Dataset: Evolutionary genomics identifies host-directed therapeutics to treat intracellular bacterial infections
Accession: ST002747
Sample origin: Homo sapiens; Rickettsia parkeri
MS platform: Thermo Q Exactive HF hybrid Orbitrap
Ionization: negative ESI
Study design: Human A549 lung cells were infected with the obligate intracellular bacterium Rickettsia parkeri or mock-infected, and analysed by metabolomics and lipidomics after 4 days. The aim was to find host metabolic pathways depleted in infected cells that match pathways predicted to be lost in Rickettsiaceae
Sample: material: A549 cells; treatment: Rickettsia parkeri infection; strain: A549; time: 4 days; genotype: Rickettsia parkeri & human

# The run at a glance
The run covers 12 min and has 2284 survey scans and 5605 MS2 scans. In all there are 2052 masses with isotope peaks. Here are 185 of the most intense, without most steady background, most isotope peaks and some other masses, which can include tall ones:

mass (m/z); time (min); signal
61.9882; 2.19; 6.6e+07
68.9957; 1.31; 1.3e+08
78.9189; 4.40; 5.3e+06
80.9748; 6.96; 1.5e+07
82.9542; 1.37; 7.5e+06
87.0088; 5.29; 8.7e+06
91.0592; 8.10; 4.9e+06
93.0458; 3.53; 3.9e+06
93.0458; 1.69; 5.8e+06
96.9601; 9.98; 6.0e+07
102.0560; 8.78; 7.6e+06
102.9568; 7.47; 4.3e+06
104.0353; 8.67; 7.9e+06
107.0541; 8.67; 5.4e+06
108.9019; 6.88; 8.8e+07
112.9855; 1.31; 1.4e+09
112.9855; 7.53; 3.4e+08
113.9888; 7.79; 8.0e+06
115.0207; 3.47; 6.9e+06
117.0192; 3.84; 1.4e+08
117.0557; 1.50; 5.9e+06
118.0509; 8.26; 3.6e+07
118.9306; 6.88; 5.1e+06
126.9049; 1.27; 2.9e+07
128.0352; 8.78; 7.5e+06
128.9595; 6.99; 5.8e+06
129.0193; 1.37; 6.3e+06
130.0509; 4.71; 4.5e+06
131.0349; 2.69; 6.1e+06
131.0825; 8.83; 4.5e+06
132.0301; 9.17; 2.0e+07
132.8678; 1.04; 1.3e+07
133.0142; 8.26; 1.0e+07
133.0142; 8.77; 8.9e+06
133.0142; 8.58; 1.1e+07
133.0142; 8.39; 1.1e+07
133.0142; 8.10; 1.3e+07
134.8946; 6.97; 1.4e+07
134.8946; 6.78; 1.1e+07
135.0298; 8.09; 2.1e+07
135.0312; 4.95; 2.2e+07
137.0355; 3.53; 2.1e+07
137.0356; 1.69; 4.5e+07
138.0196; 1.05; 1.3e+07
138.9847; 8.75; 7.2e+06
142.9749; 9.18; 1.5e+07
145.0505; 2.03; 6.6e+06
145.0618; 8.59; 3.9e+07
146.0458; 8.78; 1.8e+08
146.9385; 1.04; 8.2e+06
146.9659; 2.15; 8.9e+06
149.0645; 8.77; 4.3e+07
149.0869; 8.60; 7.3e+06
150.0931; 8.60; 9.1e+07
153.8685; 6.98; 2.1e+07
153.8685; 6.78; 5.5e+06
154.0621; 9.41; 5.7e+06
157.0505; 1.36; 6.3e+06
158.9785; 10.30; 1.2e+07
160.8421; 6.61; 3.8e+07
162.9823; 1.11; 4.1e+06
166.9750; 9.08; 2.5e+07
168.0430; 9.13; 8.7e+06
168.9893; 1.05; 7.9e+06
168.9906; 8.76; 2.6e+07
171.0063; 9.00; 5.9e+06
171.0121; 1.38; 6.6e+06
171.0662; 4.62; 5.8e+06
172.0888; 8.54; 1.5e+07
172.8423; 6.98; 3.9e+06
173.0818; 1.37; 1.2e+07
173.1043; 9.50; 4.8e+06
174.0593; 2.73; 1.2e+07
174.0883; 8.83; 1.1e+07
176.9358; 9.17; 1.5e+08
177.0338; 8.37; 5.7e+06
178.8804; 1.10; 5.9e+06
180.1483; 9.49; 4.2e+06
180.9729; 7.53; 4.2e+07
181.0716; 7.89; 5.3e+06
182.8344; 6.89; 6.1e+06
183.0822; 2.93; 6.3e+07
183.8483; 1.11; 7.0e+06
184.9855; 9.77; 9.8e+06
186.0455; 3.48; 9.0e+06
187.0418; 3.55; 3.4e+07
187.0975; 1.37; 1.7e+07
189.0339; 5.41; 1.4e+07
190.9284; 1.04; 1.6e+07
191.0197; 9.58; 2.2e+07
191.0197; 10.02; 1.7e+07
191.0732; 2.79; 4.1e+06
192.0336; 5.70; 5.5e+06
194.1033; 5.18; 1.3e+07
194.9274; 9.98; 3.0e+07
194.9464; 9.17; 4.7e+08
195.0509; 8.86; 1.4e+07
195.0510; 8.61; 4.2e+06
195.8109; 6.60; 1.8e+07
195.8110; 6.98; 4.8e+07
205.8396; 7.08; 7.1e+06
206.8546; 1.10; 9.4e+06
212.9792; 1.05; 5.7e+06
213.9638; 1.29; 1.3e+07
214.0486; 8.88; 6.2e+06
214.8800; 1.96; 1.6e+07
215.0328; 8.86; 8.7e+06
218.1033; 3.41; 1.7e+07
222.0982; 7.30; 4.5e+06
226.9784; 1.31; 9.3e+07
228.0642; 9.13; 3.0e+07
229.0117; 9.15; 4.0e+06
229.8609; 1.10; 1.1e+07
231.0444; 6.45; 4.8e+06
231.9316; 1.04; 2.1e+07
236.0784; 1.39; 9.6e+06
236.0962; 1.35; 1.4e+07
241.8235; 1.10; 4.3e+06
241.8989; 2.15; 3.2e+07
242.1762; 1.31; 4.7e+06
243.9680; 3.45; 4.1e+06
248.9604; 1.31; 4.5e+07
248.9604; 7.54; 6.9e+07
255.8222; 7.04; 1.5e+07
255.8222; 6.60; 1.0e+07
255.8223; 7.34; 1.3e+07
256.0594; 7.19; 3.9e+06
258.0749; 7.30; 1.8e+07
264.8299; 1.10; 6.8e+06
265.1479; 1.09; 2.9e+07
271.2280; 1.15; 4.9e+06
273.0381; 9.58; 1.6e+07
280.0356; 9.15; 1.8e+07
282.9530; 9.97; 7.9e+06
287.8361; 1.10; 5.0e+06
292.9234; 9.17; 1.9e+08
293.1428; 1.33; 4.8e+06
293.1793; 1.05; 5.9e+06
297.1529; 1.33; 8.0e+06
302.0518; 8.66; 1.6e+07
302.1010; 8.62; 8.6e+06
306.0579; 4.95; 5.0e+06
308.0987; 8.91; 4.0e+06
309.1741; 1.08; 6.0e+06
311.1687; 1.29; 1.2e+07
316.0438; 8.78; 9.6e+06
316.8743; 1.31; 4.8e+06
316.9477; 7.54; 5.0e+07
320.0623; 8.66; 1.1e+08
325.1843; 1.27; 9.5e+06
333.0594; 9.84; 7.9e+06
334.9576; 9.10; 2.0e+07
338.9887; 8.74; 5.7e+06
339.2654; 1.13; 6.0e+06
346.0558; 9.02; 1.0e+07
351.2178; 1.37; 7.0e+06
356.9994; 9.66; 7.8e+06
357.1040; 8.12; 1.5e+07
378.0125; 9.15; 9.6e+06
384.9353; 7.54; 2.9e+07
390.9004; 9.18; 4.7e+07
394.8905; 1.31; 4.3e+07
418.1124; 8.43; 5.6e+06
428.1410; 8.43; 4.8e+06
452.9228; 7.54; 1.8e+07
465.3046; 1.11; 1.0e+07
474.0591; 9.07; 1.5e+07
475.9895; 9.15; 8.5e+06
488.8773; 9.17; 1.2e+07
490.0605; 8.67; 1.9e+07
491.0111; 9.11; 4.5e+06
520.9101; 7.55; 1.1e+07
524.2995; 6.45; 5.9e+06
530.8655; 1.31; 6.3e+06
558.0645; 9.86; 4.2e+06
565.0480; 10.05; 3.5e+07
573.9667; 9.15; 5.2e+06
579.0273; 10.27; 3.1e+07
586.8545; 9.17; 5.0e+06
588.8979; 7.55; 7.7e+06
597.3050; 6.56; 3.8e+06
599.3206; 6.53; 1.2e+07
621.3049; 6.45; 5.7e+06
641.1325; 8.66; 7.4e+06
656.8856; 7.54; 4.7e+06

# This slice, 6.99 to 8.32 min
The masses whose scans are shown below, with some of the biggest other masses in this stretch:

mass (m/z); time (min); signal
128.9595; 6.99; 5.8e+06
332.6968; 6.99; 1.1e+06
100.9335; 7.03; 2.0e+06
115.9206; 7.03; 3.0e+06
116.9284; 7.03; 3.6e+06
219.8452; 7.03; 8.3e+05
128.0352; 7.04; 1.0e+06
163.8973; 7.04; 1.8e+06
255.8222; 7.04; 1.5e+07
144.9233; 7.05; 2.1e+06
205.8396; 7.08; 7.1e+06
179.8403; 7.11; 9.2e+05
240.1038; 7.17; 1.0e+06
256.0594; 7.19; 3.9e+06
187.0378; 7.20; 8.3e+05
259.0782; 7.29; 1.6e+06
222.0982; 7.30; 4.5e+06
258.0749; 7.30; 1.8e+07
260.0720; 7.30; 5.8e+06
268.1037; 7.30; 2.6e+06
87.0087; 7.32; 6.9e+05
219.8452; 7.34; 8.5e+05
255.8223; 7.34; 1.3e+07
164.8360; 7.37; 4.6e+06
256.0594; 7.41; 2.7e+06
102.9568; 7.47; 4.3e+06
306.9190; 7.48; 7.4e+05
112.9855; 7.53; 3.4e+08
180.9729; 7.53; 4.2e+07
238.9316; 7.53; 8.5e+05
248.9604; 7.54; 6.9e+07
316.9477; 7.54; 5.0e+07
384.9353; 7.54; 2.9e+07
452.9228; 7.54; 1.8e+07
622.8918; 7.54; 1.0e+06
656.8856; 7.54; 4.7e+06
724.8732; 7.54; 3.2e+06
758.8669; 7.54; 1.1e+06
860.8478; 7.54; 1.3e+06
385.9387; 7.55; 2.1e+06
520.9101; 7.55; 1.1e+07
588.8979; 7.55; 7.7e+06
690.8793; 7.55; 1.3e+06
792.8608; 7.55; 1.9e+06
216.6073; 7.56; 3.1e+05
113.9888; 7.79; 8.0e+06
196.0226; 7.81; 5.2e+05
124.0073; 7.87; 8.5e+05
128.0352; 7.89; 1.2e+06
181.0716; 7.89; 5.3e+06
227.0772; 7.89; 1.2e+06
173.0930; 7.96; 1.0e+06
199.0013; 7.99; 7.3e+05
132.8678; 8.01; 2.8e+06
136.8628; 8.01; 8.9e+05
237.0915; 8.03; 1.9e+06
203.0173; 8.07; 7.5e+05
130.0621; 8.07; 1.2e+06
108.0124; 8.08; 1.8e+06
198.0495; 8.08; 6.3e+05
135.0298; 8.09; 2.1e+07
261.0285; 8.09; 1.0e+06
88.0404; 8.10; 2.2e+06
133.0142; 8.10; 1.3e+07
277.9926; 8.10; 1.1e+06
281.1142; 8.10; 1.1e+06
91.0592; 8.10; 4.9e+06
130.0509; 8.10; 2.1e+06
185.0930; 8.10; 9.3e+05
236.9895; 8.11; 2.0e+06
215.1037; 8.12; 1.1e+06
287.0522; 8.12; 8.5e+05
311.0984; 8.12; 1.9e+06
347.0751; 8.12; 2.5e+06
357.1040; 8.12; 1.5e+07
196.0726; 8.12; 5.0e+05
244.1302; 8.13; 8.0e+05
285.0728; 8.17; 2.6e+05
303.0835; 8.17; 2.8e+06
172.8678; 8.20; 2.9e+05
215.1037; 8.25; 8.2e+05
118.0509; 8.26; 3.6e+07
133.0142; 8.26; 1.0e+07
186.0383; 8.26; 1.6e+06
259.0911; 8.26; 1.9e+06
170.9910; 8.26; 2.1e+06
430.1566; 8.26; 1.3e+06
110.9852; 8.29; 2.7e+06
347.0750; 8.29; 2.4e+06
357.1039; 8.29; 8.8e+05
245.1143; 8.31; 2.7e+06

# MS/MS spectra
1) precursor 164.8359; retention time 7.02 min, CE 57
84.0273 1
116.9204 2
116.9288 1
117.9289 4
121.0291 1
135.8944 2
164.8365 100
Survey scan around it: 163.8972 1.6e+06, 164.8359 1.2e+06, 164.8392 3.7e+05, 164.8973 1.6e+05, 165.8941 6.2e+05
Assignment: Likely inorganic or metal-containing ion. Estimated probability 0.80.

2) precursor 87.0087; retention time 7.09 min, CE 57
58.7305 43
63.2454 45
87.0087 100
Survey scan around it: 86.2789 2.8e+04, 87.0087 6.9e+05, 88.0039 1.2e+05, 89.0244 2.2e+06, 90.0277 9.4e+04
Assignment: Best ion formula, uncertain: C3H3O3-. A better scan would help confirm this.

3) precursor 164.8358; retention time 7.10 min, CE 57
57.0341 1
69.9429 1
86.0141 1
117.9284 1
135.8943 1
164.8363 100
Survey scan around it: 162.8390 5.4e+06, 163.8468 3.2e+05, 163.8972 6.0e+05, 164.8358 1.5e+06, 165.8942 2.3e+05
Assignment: Likely inorganic or metal-containing ion. Estimated probability 0.65.

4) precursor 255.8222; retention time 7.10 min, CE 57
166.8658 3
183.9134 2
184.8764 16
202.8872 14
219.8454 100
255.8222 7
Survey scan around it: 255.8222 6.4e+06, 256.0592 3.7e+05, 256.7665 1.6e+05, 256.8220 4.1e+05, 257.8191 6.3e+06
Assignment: Likely inorganic or metal-containing ion. Estimated probability 0.80.

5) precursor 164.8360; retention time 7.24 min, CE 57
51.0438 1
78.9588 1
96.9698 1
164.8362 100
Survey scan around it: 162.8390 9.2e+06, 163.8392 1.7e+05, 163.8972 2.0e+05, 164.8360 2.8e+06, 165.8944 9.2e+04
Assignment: Likely inorganic or metal-containing ion. A better scan would help confirm this. Estimated probability 0.78.

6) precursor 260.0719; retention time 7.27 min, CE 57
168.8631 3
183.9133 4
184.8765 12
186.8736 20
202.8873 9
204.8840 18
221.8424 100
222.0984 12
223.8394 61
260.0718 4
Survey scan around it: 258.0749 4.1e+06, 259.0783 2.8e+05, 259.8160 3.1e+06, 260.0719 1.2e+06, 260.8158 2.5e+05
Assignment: Likely inorganic or metal-containing ion. Estimated probability 0.80. The spectrum may be mixed.

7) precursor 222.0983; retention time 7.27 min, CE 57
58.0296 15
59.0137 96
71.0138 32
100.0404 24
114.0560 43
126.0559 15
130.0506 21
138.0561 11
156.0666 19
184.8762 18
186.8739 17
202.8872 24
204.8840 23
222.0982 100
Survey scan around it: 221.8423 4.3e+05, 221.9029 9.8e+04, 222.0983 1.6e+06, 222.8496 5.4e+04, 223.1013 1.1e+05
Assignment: The ion is C8H16NO6-. Estimated probability 1.00. Likely class: Organooxygen compounds.
Annotated peaks:
- 58.0296 C2H4NO-
- 59.0137 C2H3O2-
- 71.0138 C3H3O2-
- 100.0404 C4H6NO2-
- 114.0560 C5H8NO2-
- 126.0559 C6H8NO2-
- 130.0506 C5H8NO3- loss of C3H8O3
- 138.0561 C7H8NO2-
- 156.0666 C7H10NO3-
- 222.0982 C8H16NO6- (precursor)

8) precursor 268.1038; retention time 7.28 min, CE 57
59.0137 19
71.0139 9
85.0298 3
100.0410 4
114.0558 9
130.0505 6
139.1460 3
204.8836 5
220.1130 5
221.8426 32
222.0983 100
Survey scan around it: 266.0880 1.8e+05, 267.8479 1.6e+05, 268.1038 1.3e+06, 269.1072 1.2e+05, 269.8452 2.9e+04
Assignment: Elutes with scan 7, and together they fit one molecule, C8H17NO6, as [M-H]- there and [M+HCOO]- here. The ion is then C9H18NO8-.
Annotated peaks:
- 59.0137 C2H3O2-
- 71.0139 C3H3O2-
- 114.0558 C5H8NO2-
- 130.0505 C5H8NO3-
- 222.0983 C8H16NO6- loss of CH2O2

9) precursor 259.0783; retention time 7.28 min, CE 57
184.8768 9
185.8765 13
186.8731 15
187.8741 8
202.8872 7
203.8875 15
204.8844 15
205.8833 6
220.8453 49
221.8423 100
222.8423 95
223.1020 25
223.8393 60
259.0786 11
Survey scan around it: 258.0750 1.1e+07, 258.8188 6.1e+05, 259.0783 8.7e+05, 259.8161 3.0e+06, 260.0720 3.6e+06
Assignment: Likely inorganic or metal-containing ion. Estimated probability 0.80.

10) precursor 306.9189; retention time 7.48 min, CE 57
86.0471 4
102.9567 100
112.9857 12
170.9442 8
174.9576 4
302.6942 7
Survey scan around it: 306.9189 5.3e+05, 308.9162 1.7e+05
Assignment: Likely salt cluster ion: C4H4O8ClNa4-. A better scan would help confirm this. Estimated probability 0.95.

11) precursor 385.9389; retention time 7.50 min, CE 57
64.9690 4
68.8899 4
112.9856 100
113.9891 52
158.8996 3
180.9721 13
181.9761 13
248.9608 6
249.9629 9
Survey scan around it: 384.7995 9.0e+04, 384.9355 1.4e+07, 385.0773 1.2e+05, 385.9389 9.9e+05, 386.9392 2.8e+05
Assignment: Likely inorganic or metal-containing ion. Estimated probability 0.80.

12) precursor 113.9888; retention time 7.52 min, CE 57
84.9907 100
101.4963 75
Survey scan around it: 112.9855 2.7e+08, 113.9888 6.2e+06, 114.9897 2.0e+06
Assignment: [M-H]- of C2HF3O2; best candidate, uncertain: Trifluoroacetic acid, O=C(O)C(F)(F)F. What was isolated is the M+1 isotope of that ion. Estimated probability 0.61.

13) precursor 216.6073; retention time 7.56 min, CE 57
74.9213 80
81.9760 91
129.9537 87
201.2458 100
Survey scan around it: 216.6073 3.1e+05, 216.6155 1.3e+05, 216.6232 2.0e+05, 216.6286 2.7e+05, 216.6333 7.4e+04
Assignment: Likely inorganic or metal-containing ion. Estimated probability 0.65. The spectrum may be mixed.

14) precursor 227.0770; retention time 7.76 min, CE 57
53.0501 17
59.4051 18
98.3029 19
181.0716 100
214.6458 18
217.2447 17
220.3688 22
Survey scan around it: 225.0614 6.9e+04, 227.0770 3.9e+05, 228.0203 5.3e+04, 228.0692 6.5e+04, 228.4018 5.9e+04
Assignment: The ion is C7H15O8-. Much of the strong signal is not assigned to this ion.

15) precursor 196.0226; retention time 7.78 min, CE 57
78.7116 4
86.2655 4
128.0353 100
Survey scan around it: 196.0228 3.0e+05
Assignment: Best ion formula, uncertain: C6H7NNaO5-. Another ion of the same compound would help confirm this. Estimated probability 0.87.
Annotated peaks:
- 128.0353 C5H6NO3- loss of CHNaO2

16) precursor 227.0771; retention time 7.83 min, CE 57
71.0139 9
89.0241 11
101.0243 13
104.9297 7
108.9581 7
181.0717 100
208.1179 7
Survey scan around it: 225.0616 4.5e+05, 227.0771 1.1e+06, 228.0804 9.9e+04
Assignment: The ion is C7H15O8-. Estimated probability 1.00. Likely class: Organooxygen compounds.
Annotated peaks:
- 71.0139 C3H3O2-
- 89.0241 C3H5O3-
- 101.0243 C4H5O3-
- 181.0717 C6H13O6- loss of CH2O2

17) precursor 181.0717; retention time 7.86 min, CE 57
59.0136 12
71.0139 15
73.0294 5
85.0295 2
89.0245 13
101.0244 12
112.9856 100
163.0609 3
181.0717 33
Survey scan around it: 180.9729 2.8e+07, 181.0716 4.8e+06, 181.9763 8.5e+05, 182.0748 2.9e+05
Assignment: [M-H]- of C6H14O6; probably Mannitol, OCC(O)C(O)C(O)C(O)CO or a near isomer. Much of the strong signal is not assigned to this ion. The spectrum may be mixed.

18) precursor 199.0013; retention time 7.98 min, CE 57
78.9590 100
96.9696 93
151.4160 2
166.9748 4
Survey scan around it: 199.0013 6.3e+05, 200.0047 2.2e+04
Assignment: Likely formula C4H9O7P ([M-H]-, ion C4H8O7P-). Estimated probability 1.00.
Possible structures for C4H9O7P [M-H]- (probability):
- COC(=O)C(O)COP(=O)(O)O (in silico) (11%)
- Erythrose 4-phosphate, O=CC(O)C(O)COP(=O)(O)O (10%)
- COC(COP(=O)(O)O)C(=O)O (in silico) (5%)
- none of these (74%)
Annotated peaks:
- 78.9590 O3P-
- 96.9696 H2O4P-

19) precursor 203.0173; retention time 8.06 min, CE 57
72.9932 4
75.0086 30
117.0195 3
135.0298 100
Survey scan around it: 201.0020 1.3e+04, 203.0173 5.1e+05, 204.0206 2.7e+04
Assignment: The ion is C5H8NaO7-. Another ion of the same compound would help confirm this. Estimated probability 0.98.
Annotated peaks:
- 72.9932 C2HO3-
- 75.0086 C2H3O3-
- 135.0298 C4H7O5- loss of CHNaO2

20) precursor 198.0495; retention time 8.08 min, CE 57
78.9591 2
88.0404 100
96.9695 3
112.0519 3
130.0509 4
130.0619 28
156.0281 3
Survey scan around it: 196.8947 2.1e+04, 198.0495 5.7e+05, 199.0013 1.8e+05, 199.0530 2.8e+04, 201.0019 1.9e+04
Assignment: Likely formula C4H9N3O2 ([M-H+HCOONa]-, ion C5H9N3NaO4-). Another ion of the same compound would help confirm this. Estimated probability 0.89.
Annotated peaks:
- 88.0404 C3H6NO2-
- 130.0509 C5H8NO3- loss of HN2NaO
- 130.0619 C4H8N3O2- loss of CHNaO2

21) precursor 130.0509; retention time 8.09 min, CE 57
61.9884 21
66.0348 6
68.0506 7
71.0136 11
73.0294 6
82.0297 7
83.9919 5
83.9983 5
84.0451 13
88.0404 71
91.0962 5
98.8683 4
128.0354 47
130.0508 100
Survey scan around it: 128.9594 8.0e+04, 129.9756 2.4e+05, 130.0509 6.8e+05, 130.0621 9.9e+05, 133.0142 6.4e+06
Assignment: The ion is C5H8NO3-. Estimated probability 1.00. Likely class: Carboxylic acids and derivatives.
Annotated peaks:
- 66.0348 C4H4N- loss of CH2O2 + H2O
- 68.0506 C4H6N- loss of CH2O3
- 71.0136 C3H3O2- loss of C2H5NO
- 73.0294 C3H5O2- loss of C2H3NO
- 82.0297 C4H4NO- loss of CH4O2
- 84.0451 C4H6NO- loss of CH2O2
- 88.0404 C3H6NO2- loss of C2H2O
- 130.0508 C5H8NO3- (precursor)

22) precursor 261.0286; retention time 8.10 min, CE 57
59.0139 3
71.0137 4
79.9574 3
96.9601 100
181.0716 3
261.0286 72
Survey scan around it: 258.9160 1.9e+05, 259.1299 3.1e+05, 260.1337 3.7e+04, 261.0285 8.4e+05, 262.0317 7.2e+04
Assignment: The ion is C6H13O9S-. Estimated probability 1.00. Likely class: Organic sulfuric acids and derivatives.
Annotated peaks:
- 71.0137 C3H3O2-
- 96.9601 HO4S-
- 261.0286 C6H13O9S- (precursor)

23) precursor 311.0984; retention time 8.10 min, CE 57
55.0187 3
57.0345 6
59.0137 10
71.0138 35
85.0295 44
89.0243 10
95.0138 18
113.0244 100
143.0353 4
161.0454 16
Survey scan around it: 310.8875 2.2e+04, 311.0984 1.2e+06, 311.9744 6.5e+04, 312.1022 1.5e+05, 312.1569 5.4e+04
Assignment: Likely formula C11H20O10 ([M-H]-, ion C11H19O10-). Estimated probability 0.93. Likely class: Organooxygen compounds.
Possible structures for C11H20O10 [M-H]- (probability):
- Arabino-galactose, OCC1OC(O)C(O)C(OC2OCC(O)C(O)C2O)C1O (14%)
- beta-Gal-(1->3)-Ara, OCC1OC(OC2C(O)COC(O)C2O)C(O)C(O)C1O (4%)
- OCC(O)C1OC(OC2C(O)OCC(O)C2O)C(O)C1O (3%)
- none of these (79%)
Annotated peaks:
- 57.0345 C3H5O-
- 59.0137 C2H3O2-
- 71.0138 C3H3O2-
- 85.0295 C4H5O2-
- 89.0243 C3H5O3-
- 95.0138 C5H3O2-
- 113.0244 C5H5O3-
- 161.0454 C6H9O5-

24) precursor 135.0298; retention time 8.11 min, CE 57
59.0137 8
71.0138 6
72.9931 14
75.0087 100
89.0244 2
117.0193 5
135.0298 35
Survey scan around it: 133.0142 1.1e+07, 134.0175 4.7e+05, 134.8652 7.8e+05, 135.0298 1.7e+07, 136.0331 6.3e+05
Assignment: C4H8O5, seen as [M-H]-. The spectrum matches Threonic acid, C(O)C(O)C(O)C(=O)O (MSI level 2). Belongs to Organic oxygen compounds > Organooxygen compounds.
Annotated peaks:
- 59.0137 C2H3O2- acetate or sugar cross-ring ion
- 71.0138 C3H3O2- loss of CH2O2 + H2O
- 72.9931 C2HO3- loss of C2H6O2
- 75.0087 C2H3O3- loss of C2H4O2
- 89.0244 C3H5O3- loss of CH2O2
- 117.0193 C4H5O4- loss of H2O
- 135.0298 C4H7O5- (precursor)

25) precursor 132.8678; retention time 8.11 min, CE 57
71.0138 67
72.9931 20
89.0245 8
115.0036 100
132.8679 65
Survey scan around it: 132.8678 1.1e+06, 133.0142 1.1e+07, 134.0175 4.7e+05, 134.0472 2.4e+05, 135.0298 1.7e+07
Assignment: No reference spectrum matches. No confident formula. The spectrum may be mixed.

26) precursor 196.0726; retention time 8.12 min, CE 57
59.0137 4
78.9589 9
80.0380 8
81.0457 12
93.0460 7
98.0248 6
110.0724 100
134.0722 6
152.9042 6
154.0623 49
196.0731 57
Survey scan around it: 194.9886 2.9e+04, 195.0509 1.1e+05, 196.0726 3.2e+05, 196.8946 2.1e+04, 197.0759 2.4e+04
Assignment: N-Acetylhistidine, C8H11N3O3, [M-H]-, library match (level 2). SMILES CC(O)=NC(Cc1cnc[nH]1)C(=O)O. Compound class: Carboxylic acids and derivatives.
Annotated peaks:
- 59.0137 C2H3O2- acetate or sugar cross-ring ion
- 81.0457 C4H5N2- (piece *Cc1cnc[nH]1)
- 93.0460 C5H5N2-
- 98.0248 C4H4NO2- loss of C4H6N2O
- 110.0724 C5H8N3- loss of C3H2O3
- 134.0722 C7H8N3- loss of CH2O3
- 154.0623 C6H8N3O2- loss of C2H2O
- 196.0731 C8H10N3O3- (precursor)

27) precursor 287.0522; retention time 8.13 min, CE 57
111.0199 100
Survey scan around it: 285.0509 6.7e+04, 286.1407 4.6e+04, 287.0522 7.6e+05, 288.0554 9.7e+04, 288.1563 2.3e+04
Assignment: Best ion formula, uncertain: C10H11N2O8-. A better scan would help confirm this. Estimated probability 0.88.
Annotated peaks:
- 111.0199 C4H3N2O2-

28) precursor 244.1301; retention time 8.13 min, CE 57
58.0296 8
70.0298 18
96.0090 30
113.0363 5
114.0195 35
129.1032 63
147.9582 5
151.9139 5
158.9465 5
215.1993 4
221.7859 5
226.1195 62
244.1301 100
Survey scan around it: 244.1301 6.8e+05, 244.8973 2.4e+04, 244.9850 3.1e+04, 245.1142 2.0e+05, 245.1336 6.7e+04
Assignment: The ion is C10H18N3O4-. Estimated probability 1.00. Likely class: Carboxylic acids and derivatives.
Annotated peaks:
- 58.0296 C2H4NO-
- 70.0298 C3H4NO-
- 96.0090 C4H2NO2-
- 113.0363 C4H5N2O2-
- 114.0195 C4H4NO3-
- 129.1032 C6H13N2O-
- 226.1195 C10H16N3O3- loss of H2O
- 244.1301 C10H18N3O4- (precursor)

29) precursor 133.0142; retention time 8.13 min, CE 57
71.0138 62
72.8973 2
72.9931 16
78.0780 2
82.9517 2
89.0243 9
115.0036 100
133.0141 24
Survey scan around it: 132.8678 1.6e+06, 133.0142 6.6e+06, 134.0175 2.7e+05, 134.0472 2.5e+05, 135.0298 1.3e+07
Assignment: The ion is C4H5O5-. Estimated probability 1.00. Likely class: Hydroxy acids and derivatives.
Annotated peaks:
- 71.0138 C3H3O2- loss of CH2O3
- 72.9931 C2HO3- loss of C2H4O2
- 89.0243 C3H5O3- loss of CO2
- 115.0036 C4H3O4- loss of H2O
- 133.0141 C4H5O5- (precursor)

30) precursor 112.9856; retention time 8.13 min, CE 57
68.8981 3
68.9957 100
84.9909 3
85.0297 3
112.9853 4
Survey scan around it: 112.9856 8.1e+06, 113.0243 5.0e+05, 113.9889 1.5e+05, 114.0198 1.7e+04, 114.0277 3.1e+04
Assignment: Likely formula C2HF3O2 ([M-H]-, ion C2F3O2-). Estimated probability 0.98.
Possible structures for C2HF3O2 [M-H]- (probability):
- Trifluoroacetic acid, O=C(O)C(F)(F)F (47%)
- 2,2-difluoro-2-hydroxyacetyl fluoride, O=C(F)C(O)(F)F (15%)
- fluoro 2,2-difluoroacetate, O=C(OF)C(F)F (3%)
- none of these (35%)
Annotated peaks:
- 68.9957 CF3- loss of CO2
- 112.9853 C2F3O2- (precursor)

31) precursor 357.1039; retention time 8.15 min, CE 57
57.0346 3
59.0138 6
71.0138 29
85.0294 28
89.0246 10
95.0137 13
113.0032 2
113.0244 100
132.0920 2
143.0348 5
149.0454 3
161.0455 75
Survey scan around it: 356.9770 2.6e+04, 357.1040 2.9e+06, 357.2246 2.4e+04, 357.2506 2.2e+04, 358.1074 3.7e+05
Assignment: Appears at about the same time as scan 23, and the two masses fit one molecule, C11H20O10, as [M-H]- there and [M+HCOO]- here. The ion is then C12H21O12-.
Annotated peaks:
- 59.0138 C2H3O2-
- 71.0138 C3H3O2-
- 85.0294 C4H5O2-
- 89.0246 C3H5O3-
- 95.0137 C5H3O2-
- 113.0244 C5H5O3-
- 143.0348 C6H7O4-
- 161.0455 C6H9O5-

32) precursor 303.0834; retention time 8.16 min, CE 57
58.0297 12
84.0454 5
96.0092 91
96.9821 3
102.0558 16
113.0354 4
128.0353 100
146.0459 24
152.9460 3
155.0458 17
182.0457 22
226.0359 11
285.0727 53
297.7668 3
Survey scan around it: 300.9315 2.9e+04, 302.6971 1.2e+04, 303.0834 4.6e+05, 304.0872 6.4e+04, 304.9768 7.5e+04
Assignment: Neutral formula C11H16N2O8 ([M-H]-); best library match spaglumic acid, SMILES CC(=O)NC(CC(=O)O)C(=O)NC(CCC(=O)O)C(=O)O. Stereochemistry is not determined. Belongs to Organic acids and derivatives / Carboxylic acids and derivatives.
Annotated peaks:
- 58.0297 C2H4NO-
- 84.0454 C4H6NO-
- 96.0092 C4H2NO2-
- 102.0558 C4H8NO2-
- 113.0354 C4H5N2O2-
- 128.0353 C5H6NO3- (piece *C(CC(=O)O)NC(C)=O)
- 146.0459 C5H8NO4- (piece *NC(CCC(=O)O)C(=O)O)
- 155.0458 C6H7N2O3-
- 182.0457 C8H8NO4-
- 226.0359 C9H8NO6- loss of C2H7NO2
- 285.0727 C11H13N2O7- loss of H2O

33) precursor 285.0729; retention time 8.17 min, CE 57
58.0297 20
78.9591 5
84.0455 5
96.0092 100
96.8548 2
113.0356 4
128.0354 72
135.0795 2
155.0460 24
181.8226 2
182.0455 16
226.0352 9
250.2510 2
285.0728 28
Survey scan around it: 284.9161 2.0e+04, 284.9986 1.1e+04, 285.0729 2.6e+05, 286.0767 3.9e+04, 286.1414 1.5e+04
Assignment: Comes out with scan 32, and together they fit one molecule, C11H16N2O8, as [M-H]- there and [M-H-H2O]- here. So this ion is probably C11H13N2O7-.
Annotated peaks:
- 58.0297 C2H4NO-
- 84.0455 C4H6NO-
- 96.0092 C4H2NO2-
- 113.0356 C4H5N2O2-
- 128.0354 C5H6NO3-
- 155.0460 C6H7N2O3-
- 182.0455 C8H8NO4-
- 226.0352 C9H8NO6- loss of C2H5NO
- 285.0728 C11H13N2O7- (precursor)

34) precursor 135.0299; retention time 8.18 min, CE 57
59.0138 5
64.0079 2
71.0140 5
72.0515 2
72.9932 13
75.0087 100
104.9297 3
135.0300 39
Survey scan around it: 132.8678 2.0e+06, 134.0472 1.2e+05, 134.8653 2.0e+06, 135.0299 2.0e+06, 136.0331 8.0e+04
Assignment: The ion is C4H7O5-. Estimated probability 0.99. Likely class: Organooxygen compounds.
Annotated peaks:
- 59.0138 C2H3O2- loss of C2H4O3
- 71.0140 C3H3O2- loss of CH2O2 + H2O
- 72.9932 C2HO3- loss of C2H6O2
- 75.0087 C2H3O3- loss of C2H4O2
- 135.0300 C4H7O5- (precursor)

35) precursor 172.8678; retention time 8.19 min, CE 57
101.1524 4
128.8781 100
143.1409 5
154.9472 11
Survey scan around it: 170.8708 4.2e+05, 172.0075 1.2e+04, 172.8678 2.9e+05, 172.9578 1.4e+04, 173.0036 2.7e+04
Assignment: Likely inorganic or metal-containing ion. A better scan would help confirm this. Estimated probability 0.78.

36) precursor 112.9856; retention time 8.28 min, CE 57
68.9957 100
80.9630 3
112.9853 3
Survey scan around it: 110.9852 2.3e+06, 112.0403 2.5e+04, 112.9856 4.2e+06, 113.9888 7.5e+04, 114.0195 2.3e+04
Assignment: Likely formula C2HF3O2 ([M-H]-, ion C2F3O2-). Estimated probability 0.98.
Possible structures for C2HF3O2 [M-H]- (probability):
- Trifluoroacetic acid, O=C(O)C(F)(F)F (47%)
- 2,2-difluoro-2-hydroxyacetyl fluoride, O=C(F)C(O)(F)F (14%)
- fluoro 2,2-difluoroacetate, O=C(OF)C(F)F (3%)
- none of these (36%)
Annotated peaks:
- 68.9957 CF3- loss of CO2
- 112.9853 C2F3O2- (precursor)

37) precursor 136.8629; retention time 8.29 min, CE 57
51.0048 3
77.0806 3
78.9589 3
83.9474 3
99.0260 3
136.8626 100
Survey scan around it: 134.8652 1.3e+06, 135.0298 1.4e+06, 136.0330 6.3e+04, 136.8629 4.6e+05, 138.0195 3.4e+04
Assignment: Likely inorganic or metal-containing ion. A better scan would help confirm this. Estimated probability 0.78.

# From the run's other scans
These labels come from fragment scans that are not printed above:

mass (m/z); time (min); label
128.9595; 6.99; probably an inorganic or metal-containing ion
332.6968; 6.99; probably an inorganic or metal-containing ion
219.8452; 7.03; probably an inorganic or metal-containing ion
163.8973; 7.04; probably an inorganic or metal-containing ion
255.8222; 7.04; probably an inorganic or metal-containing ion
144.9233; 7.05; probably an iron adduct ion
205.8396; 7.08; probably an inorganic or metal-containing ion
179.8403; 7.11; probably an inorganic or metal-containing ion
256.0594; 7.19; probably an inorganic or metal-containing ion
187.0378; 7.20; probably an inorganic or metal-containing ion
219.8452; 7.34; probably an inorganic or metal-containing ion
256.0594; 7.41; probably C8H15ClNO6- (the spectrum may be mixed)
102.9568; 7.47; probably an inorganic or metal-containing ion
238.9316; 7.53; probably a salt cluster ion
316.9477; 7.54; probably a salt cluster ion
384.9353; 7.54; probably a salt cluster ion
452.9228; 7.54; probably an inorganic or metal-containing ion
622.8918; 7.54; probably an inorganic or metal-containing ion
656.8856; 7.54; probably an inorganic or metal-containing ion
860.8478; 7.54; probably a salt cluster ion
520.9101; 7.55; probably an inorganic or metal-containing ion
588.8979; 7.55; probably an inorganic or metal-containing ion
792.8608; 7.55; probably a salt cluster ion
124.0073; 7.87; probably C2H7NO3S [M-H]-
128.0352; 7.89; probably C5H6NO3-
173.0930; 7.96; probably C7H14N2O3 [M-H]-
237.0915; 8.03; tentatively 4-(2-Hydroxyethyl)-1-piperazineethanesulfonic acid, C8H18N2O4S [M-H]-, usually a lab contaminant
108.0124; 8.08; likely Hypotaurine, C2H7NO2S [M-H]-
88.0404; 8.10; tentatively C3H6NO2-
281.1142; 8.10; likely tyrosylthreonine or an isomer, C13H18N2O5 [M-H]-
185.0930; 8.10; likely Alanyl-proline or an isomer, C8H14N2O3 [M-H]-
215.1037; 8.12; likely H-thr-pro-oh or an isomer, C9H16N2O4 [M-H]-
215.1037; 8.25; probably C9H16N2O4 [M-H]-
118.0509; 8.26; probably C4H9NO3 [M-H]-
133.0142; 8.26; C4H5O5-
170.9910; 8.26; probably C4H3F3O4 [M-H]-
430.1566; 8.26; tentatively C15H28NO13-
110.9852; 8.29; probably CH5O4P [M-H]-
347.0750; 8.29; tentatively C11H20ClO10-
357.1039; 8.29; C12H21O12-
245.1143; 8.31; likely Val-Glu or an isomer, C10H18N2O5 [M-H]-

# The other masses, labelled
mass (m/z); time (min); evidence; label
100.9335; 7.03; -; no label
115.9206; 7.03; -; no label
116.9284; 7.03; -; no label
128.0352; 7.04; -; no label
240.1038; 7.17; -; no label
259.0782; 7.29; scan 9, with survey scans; probably an isotope peak of 258.0749
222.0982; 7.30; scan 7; C8H16NO6-, which with 268.1037 and 258.0749 fits [M-H]- of C8H17NO6
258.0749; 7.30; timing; probably [M+Cl]- of the molecule that gives 222.0982 (C8H17NO6)
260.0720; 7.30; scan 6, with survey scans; probably an isotope peak of 258.0749
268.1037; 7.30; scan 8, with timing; probably [M+HCOO]- of the molecule that gives 222.0982 (C8H17NO6)
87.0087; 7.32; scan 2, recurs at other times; tentatively C3H3O3- (perhaps background, or a peak's tail)
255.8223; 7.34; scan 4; probably an inorganic or metal-containing ion
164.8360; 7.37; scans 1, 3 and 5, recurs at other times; probably an inorganic or metal-containing ion (perhaps background, or a peak's tail)
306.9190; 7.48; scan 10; probably a salt cluster ion
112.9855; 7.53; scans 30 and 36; probably C2HF3O2 [M-H]-
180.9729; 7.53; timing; probably [M-H+HCOONa]- of the molecule that gives 112.9855 (C2HF3O2)
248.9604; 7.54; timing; probably [2M+Na-2H]- of the molecule that gives 112.9855 (C2HF3O2)
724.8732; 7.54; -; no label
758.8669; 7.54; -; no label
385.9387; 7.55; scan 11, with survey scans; probably an isotope peak of 384.9353
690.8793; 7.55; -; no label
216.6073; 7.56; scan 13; probably an inorganic or metal-containing ion
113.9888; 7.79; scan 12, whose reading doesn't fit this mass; no label
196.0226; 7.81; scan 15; tentatively C6H7NNaO5-
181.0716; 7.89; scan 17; likely Mannitol or an isomer, C6H14O6 [M-H]- (the spectrum may be mixed)
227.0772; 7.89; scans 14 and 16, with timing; probably [M+HCOO]- of the molecule that gives 181.0716 (likely Mannitol or an isomer)
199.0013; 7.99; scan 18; probably C4H9O7P [M-H]-
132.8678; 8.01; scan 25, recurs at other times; no label (perhaps background, or a peak's tail)
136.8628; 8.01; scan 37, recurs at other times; probably an inorganic or metal-containing ion (perhaps background, or a peak's tail)
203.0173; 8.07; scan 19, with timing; probably [M-H+HCOONa]- of the molecule that gives 135.0298 (putatively Threonic acid)
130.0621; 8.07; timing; probably [M-H]- of the molecule that gives 198.0495 (C4H9N3O2)
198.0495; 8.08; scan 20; probably C4H9N3O2 [M-H+HCOONa]-
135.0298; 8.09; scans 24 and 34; putatively Threonic acid, C4H8O5 [M-H]-
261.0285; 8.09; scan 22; C6H13O9S-
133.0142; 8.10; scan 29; C4H5O5-
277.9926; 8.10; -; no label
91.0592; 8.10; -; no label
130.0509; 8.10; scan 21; C5H8NO3-
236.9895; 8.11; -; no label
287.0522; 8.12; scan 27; tentatively C10H11N2O8-
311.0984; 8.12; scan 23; probably C11H20O10 [M-H]-
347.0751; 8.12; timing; probably [M+Cl]- of the molecule that gives 311.0984 (C11H20O10)
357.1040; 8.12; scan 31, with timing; probably [M+HCOO]- of the molecule that gives 311.0984 (C11H20O10)
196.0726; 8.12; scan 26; putatively N-Acetylhistidine, C8H11N3O3 [M-H]-
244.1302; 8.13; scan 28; C10H18N3O4-
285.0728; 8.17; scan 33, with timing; probably [M-H-H2O]- of the molecule that gives 303.0835 (putatively spaglumic acid)
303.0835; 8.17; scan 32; putatively spaglumic acid, C11H16N2O8 [M-H]-
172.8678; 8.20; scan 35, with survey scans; probably an isotope peak of 170.8708
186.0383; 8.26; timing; probably [M-H+HCOONa]- of the molecule that gives 118.0509 (C4H9NO3)
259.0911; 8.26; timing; probably [2M+Na-2H]- of the molecule that gives 118.0509 (C4H9NO3)

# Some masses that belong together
- At 7.30 min, 3 masses probably come from one molecule, C8H17NO6: 222.0982 [M-H]-, 268.1037 [M+HCOO]- and 258.0749 [M+Cl]-.
- At 7.53 min, 3 masses probably come from one molecule, C2HF3O2: 112.9855 [M-H]-, 180.9729 [M-H+HCOONa]- and 248.9604 [2M+Na-2H]-.
- At 7.89 min, 2 masses probably come from one molecule, likely Mannitol or an isomer (C6H14O6): 181.0716 [M-H]- and 227.0772 [M+HCOO]-.
- At 8.08 min, 2 masses probably come from one molecule, C4H9N3O2: 198.0495 [M-H+HCOONa]- and 130.0621 [M-H]-.
- At 8.09 min, 2 masses probably come from one molecule, putatively Threonic acid (C4H8O5): 135.0298 [M-H]- and 203.0173 [M-H+HCOONa]-.
- At 8.12 min, 3 masses probably come from one molecule, C11H20O10: 311.0984 [M-H]-, 357.1040 [M+HCOO]- and 347.0751 [M+Cl]-.
- At 8.17 min, 2 masses probably come from one molecule, putatively spaglumic acid (C11H16N2O8): 303.0835 [M-H]- and 285.0728 [M-H-H2O]-.
- At 8.26 min, 3 masses probably come from one molecule, C4H9NO3: 118.0509 [M-H]-, 186.0383 [M-H+HCOONa]- and 259.0911 [2M+Na-2H]-.